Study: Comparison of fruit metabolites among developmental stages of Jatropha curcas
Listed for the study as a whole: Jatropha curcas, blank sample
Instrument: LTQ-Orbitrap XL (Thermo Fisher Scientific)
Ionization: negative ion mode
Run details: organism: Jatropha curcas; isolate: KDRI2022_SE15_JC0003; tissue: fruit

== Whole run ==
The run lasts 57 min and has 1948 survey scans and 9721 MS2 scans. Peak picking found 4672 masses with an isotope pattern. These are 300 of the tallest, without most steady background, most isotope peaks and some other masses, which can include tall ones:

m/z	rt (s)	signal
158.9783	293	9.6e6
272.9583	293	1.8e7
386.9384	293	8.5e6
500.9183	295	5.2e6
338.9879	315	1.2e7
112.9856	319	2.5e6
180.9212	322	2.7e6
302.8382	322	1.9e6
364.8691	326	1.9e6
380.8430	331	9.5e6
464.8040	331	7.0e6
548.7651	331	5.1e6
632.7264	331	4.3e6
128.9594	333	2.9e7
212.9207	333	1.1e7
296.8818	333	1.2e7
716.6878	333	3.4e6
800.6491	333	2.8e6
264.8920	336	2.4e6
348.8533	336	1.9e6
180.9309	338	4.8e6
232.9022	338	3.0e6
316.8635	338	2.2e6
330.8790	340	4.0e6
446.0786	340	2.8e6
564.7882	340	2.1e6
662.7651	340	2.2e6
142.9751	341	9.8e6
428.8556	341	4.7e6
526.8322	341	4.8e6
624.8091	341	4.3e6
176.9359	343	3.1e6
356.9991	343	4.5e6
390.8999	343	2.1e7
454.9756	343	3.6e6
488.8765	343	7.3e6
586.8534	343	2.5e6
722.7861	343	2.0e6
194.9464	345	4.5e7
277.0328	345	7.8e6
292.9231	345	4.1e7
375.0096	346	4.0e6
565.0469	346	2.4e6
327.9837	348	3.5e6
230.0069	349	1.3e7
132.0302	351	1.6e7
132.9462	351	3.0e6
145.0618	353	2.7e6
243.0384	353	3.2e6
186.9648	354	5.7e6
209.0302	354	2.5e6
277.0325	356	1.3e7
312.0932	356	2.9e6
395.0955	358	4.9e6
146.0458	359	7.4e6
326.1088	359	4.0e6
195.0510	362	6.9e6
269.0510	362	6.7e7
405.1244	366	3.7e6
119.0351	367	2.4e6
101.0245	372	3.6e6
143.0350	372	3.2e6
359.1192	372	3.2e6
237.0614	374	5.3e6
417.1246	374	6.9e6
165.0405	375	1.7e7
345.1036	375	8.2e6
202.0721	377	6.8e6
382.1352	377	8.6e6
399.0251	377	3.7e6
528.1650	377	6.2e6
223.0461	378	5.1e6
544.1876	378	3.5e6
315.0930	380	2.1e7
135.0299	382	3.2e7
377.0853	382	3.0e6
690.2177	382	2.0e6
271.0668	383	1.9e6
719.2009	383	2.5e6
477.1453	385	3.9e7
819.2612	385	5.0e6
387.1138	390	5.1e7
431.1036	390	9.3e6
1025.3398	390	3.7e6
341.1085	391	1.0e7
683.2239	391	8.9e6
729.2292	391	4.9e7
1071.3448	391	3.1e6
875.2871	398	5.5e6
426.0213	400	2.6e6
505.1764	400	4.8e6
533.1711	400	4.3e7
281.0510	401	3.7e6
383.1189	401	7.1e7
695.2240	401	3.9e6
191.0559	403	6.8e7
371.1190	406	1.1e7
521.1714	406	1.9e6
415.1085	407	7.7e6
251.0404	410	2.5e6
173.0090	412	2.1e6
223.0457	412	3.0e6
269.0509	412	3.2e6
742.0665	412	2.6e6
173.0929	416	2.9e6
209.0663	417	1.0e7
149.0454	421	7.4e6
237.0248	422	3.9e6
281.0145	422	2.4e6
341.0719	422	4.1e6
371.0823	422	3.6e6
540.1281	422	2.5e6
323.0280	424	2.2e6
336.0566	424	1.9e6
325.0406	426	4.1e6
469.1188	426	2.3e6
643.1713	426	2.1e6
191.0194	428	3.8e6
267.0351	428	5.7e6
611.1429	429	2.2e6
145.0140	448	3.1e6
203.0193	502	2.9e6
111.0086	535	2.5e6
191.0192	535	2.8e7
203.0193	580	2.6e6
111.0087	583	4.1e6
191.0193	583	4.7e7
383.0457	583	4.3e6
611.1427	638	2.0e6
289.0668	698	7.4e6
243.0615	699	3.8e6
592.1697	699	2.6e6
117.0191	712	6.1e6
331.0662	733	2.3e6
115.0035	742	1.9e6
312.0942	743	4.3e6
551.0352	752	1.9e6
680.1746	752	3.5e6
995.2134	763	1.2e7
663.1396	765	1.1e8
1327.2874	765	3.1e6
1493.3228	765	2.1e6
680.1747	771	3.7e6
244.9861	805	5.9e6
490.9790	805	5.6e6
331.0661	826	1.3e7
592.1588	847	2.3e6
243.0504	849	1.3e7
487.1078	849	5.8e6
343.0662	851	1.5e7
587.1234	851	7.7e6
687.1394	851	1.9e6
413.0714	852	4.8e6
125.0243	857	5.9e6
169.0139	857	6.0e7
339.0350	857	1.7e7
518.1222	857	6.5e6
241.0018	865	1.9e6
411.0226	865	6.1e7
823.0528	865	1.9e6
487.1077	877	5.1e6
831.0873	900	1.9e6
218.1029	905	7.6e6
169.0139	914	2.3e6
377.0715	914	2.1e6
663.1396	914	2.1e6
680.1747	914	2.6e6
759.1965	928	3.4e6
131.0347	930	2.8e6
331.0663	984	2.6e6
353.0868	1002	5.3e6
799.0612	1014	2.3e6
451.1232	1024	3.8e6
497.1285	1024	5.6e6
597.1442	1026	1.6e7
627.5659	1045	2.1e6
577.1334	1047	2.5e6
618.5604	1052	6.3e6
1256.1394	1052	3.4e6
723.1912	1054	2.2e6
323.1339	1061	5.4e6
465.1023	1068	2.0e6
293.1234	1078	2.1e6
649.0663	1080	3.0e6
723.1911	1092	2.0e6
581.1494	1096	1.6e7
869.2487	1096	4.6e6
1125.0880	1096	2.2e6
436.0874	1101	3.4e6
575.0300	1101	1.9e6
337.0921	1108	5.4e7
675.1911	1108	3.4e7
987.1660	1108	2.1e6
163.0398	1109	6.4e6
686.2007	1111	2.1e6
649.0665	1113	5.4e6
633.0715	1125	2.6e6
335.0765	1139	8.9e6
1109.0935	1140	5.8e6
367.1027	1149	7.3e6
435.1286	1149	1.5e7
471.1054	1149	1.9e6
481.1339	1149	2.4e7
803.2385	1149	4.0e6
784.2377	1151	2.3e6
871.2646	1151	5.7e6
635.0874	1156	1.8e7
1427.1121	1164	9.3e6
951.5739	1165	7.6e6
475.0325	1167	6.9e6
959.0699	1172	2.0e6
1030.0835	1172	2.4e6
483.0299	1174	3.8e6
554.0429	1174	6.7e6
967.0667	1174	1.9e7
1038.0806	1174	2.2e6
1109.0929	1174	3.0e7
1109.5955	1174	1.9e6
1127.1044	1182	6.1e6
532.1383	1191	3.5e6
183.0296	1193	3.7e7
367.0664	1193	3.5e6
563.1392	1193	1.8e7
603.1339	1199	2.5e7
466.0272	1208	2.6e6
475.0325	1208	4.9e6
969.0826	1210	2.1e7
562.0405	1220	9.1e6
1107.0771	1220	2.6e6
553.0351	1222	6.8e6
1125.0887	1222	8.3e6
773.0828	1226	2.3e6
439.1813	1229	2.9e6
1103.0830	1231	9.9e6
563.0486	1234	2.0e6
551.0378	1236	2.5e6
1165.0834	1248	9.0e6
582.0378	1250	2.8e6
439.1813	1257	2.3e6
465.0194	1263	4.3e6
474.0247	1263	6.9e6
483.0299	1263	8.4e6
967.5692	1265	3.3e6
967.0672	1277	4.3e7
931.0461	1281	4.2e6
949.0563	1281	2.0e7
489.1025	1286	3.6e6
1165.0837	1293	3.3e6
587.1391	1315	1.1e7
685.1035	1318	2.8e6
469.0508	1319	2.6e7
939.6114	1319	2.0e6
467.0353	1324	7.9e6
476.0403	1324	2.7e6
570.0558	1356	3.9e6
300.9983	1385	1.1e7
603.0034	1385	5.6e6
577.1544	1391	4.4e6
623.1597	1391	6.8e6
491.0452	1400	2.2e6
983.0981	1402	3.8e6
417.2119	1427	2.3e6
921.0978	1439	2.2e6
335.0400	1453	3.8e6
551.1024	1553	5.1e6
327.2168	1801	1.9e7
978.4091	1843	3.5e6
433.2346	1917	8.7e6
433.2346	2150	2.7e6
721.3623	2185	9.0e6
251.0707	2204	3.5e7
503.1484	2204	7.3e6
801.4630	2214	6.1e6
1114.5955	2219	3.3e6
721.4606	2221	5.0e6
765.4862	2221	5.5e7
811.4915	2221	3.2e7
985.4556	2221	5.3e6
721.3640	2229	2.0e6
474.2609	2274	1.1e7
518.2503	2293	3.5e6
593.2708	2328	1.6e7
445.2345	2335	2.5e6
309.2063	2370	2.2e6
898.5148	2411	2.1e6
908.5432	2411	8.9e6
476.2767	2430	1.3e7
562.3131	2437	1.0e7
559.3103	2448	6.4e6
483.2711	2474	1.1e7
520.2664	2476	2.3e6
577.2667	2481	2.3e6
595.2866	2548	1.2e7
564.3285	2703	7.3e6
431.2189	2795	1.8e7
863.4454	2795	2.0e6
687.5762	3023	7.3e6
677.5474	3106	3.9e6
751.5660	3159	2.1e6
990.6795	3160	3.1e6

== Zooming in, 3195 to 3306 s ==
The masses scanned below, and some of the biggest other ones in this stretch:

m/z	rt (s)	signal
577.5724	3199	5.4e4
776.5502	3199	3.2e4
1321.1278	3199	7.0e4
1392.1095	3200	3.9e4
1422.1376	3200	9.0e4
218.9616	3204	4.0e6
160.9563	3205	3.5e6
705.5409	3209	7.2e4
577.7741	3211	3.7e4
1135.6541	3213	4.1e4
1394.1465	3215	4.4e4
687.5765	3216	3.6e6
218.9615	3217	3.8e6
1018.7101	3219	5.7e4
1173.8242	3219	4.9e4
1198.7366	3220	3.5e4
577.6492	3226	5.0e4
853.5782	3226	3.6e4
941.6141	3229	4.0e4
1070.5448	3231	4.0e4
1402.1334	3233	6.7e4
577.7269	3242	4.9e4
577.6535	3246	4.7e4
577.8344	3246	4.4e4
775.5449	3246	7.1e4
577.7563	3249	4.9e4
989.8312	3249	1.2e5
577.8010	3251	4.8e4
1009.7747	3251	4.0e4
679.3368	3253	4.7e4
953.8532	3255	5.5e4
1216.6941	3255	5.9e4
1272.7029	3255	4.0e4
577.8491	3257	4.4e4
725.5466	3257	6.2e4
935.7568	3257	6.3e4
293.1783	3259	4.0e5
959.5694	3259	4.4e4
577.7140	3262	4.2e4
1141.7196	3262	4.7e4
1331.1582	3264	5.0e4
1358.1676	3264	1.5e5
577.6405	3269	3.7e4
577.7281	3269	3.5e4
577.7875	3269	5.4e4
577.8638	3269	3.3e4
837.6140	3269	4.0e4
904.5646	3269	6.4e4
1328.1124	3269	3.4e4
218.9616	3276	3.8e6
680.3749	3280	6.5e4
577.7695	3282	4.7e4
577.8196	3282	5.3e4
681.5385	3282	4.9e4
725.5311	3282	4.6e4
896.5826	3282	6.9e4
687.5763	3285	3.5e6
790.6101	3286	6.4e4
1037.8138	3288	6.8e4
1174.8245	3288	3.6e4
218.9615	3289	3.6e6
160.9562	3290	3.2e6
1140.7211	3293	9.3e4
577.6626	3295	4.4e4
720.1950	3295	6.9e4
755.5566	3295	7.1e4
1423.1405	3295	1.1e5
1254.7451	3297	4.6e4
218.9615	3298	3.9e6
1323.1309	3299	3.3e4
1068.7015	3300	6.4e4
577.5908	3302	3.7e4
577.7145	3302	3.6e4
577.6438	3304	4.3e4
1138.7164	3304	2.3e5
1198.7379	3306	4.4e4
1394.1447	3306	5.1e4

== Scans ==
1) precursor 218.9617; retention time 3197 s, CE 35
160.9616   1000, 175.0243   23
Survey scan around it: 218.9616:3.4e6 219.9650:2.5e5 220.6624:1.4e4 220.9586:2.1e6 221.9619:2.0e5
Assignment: Ion formula C8H5Cl2O3-; adduct and structure open. Some main peaks are unassigned, so the spectrum may be mixed.

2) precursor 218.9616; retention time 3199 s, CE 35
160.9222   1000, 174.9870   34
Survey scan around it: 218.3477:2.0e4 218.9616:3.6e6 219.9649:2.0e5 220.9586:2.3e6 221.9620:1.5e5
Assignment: Ion formula C8H5Cl2O3-; adduct and structure open. This scan alone may not settle the call. Some main peaks are unassigned, so the spectrum may be mixed.

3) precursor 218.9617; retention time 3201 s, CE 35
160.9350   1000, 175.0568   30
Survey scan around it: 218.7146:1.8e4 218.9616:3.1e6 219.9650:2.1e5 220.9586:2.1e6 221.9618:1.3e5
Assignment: Ion formula probably C8H5Cl2O3-. Some main peaks are unassigned, so the spectrum may be mixed.

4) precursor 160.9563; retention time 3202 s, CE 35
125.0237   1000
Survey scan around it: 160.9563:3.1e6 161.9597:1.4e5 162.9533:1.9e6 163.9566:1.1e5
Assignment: Ion formula probably C6H3Cl2O-. May be an in-source fragment. Some main peaks are unassigned, so the spectrum may be mixed.

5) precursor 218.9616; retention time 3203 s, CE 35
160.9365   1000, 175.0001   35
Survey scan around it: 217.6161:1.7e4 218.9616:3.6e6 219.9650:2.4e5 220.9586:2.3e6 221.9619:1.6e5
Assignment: Ion formula probably C8H5Cl2O3-. This scan alone may not settle the call. Some main peaks are unassigned, so the spectrum may be mixed.

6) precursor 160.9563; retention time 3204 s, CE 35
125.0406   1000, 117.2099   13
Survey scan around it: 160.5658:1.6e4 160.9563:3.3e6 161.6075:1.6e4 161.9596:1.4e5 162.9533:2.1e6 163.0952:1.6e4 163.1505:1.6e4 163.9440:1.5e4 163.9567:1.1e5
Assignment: Ion formula probably C6H3Cl2O-. May be an in-source fragment. Some main peaks are unassigned, so the spectrum may be mixed.

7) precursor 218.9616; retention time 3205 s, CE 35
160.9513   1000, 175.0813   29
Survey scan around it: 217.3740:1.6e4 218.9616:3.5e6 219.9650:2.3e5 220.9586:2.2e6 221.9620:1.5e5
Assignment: Ion formula C8H5Cl2O3-; adduct and structure open. This scan alone may not settle the call. Some main peaks are unassigned, so the spectrum may be mixed.

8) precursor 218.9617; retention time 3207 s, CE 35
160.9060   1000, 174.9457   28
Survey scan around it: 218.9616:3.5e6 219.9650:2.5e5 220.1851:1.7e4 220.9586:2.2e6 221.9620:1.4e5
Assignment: Ion formula C8H5Cl2O3-; adduct and structure open. This scan alone may not settle the call. Some main peaks are unassigned, so the spectrum may be mixed.

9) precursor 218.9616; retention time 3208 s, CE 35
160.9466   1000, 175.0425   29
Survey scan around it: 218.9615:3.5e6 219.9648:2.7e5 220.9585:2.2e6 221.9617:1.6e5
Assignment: Ion formula probably C8H5Cl2O3-. This scan alone may not settle the call. Some main peaks are unassigned, so the spectrum may be mixed.

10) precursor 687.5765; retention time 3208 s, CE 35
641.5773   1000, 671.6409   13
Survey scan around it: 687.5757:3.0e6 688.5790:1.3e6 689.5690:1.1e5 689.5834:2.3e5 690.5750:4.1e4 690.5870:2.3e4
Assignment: Reads as inorganic or metal-containing ion. This scan alone may not settle the call. (p = 0.78)

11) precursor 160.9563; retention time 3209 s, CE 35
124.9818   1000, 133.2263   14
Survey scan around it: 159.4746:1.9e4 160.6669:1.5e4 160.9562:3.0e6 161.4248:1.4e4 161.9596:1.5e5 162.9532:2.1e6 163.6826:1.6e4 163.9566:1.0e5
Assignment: Ion formula probably C6H3Cl2O-. May be an in-source fragment. Some main peaks are unassigned, so the spectrum may be mixed.

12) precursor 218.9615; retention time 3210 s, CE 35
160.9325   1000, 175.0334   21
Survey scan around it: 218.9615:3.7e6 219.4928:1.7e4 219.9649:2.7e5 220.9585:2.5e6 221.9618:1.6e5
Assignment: Ion formula probably C8H5Cl2O3-. Some main peaks are unassigned, so the spectrum may be mixed.

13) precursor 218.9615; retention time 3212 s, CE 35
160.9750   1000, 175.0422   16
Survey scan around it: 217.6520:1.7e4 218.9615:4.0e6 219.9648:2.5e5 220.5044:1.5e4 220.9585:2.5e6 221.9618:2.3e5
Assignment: Ion formula probably C8H5Cl2O3-. Some main peaks are unassigned, so the spectrum may be mixed.

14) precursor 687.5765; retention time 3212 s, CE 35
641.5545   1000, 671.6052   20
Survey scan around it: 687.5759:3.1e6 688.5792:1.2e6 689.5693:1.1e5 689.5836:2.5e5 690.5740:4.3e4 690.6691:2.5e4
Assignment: Reads as inorganic or metal-containing ion. This scan alone may not settle the call. (p = 0.78)

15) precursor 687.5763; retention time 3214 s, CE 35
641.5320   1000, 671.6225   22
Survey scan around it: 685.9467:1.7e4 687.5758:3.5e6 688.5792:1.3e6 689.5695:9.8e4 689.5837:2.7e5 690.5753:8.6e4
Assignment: Reads as inorganic or metal-containing ion. This scan alone may not settle the call. (p = 0.78)

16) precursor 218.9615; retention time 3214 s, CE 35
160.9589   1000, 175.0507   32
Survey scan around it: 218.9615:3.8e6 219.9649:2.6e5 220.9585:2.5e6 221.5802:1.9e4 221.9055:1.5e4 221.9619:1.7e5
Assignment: Ion formula C8H5Cl2O3-; adduct and structure open. This scan alone may not settle the call. Some main peaks are unassigned, so the spectrum may be mixed.

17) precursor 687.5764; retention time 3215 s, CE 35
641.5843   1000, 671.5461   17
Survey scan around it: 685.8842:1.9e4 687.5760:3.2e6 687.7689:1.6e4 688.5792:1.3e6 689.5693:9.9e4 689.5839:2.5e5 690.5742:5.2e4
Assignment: Reads as inorganic or metal-containing ion. This scan alone may not settle the call. (p = 0.78)

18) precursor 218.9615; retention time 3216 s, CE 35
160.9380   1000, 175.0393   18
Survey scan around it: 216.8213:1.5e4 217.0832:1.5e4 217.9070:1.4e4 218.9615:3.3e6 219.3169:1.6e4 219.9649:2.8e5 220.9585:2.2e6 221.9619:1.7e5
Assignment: Ion formula probably C8H5Cl2O3-. Some main peaks are unassigned, so the spectrum may be mixed.

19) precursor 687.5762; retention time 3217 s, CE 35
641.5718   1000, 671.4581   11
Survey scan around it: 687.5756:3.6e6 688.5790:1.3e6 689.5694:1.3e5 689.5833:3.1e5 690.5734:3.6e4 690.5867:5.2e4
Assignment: Reads as inorganic or metal-containing ion. This scan alone may not settle the call. (p = 0.78)

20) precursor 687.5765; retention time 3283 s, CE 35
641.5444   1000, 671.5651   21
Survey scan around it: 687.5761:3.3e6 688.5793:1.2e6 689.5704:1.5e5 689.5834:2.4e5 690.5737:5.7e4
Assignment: Reads as inorganic or metal-containing ion. This scan alone may not settle the call. (p = 0.78)

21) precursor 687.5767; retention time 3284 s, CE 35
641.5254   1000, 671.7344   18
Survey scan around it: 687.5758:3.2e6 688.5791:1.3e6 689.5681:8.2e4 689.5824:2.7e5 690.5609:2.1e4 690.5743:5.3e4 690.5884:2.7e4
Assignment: Reads as inorganic or metal-containing ion. This scan alone may not settle the call. (p = 0.78)

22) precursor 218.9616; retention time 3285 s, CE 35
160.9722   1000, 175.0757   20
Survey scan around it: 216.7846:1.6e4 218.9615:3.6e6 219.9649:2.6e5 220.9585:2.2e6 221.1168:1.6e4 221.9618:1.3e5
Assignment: Ion formula C8H5Cl2O3-; adduct and structure open. This scan alone may not settle the call. Some main peaks are unassigned, so the spectrum may be mixed.

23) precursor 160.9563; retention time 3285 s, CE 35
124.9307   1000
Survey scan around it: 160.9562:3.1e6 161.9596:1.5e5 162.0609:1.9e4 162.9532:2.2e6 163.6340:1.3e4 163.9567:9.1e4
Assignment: Ion formula C6H3Cl2O-; adduct and structure open. May be an in-source fragment. Some main peaks are unassigned, so the spectrum may be mixed.

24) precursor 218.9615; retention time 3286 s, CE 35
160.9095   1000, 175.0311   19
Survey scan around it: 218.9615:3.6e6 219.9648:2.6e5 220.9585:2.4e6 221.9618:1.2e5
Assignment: Ion formula probably C8H5Cl2O3-. Some main peaks are unassigned, so the spectrum may be mixed.

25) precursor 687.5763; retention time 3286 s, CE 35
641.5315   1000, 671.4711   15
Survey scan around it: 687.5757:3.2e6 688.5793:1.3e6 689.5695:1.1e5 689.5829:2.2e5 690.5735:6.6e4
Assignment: Reads as inorganic or metal-containing ion. This scan alone may not settle the call. (p = 0.78)

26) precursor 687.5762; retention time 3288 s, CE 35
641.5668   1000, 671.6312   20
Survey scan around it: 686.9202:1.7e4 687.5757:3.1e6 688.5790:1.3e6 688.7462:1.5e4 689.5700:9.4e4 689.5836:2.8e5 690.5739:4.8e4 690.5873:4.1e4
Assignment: Reads as inorganic or metal-containing ion. This scan alone may not settle the call. (p = 0.78)

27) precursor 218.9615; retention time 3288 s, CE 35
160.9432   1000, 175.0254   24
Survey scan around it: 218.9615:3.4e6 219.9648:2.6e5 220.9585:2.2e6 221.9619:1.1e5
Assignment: Ion formula probably C8H5Cl2O3-. This scan alone may not settle the call. Some main peaks are unassigned, so the spectrum may be mixed.

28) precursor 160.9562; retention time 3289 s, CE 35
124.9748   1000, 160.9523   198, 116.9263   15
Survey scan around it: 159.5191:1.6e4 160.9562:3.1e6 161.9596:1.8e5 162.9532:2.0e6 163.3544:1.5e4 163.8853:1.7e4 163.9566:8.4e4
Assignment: Ion formula C6H3Cl2O-; adduct and structure open. May be an in-source fragment. Some main peaks are unassigned, so the spectrum may be mixed.

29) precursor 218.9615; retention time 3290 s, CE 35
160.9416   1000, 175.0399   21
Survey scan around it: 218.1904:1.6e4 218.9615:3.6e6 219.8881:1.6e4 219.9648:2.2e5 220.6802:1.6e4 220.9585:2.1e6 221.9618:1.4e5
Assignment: Ion formula probably C8H5Cl2O3-. This scan alone may not settle the call. Some main peaks are unassigned, so the spectrum may be mixed.

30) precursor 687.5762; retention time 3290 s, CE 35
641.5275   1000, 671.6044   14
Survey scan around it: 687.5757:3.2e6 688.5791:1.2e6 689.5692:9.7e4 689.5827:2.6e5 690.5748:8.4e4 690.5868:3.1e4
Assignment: Reads as inorganic or metal-containing ion. This scan alone may not settle the call. (p = 0.78)

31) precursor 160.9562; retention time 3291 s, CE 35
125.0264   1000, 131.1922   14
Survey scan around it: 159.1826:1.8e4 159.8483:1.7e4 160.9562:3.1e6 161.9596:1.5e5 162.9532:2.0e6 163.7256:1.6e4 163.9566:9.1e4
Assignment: Ion formula probably C6H3Cl2O-. May be an in-source fragment. Some main peaks are unassigned, so the spectrum may be mixed.

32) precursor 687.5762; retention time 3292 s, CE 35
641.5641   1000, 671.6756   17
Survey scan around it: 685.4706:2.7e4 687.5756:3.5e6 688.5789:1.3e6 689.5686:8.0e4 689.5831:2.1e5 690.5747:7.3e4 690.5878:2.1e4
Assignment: Reads as inorganic or metal-containing ion. This scan alone may not settle the call. (p = 0.78)

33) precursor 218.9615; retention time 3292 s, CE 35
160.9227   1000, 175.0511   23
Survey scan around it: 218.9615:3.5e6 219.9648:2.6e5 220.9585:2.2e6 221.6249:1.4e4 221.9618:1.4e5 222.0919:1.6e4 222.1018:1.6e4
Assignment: Ion formula C8H5Cl2O3-; adduct and structure open. This scan alone may not settle the call. Some main peaks are unassigned, so the spectrum may be mixed.

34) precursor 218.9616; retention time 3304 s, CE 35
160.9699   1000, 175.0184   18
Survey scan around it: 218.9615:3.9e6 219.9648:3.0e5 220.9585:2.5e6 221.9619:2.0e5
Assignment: Ion formula probably C8H5Cl2O3-. Some main peaks are unassigned, so the spectrum may be mixed.

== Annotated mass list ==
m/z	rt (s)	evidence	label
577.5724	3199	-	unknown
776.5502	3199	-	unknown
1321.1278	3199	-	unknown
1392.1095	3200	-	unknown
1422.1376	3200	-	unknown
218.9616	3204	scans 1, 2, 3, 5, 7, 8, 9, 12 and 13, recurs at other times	probably C8H5Cl2O3- (the spectrum may be mixed) (perhaps background, or a peak's tail)
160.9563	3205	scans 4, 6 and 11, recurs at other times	tentatively C6H3Cl2O- (the spectrum may be mixed) (perhaps background, or a peak's tail)
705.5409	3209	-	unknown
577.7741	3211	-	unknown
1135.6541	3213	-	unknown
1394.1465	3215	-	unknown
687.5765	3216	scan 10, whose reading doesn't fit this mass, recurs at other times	unknown (perhaps background, or a peak's tail)
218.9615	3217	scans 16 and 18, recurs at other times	probably C8H5Cl2O3- (the spectrum may be mixed) (perhaps background, or a peak's tail)
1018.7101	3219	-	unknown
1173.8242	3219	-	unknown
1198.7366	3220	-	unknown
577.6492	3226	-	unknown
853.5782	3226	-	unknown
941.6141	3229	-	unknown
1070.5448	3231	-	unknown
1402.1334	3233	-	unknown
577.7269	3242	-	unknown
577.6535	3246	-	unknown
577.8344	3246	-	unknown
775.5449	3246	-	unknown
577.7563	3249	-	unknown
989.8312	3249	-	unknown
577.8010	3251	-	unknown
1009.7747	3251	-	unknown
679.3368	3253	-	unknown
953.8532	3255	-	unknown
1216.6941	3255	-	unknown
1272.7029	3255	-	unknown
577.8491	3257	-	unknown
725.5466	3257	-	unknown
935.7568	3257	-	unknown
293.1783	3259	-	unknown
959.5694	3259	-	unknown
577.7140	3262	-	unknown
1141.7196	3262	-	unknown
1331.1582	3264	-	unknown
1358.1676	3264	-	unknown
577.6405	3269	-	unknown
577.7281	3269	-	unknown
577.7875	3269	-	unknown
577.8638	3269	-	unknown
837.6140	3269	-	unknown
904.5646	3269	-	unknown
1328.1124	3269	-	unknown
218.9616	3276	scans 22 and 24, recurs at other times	probably C8H5Cl2O3- (the spectrum may be mixed) (perhaps background, or a peak's tail)
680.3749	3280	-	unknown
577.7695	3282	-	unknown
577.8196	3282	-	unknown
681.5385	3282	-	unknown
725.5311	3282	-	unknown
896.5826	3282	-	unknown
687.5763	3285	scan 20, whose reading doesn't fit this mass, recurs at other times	unknown (perhaps background, or a peak's tail)
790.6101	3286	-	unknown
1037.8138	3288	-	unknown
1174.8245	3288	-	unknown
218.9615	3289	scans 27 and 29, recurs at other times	tentatively C8H5Cl2O3- (the spectrum may be mixed) (perhaps background, or a peak's tail)
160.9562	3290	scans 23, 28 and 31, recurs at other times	probably C6H3Cl2O- (the spectrum may be mixed) (perhaps background, or a peak's tail)
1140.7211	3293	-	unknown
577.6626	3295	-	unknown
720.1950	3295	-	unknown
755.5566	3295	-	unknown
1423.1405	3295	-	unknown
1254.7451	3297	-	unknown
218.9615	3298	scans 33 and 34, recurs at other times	probably C8H5Cl2O3- (the spectrum may be mixed) (perhaps background, or a peak's tail)
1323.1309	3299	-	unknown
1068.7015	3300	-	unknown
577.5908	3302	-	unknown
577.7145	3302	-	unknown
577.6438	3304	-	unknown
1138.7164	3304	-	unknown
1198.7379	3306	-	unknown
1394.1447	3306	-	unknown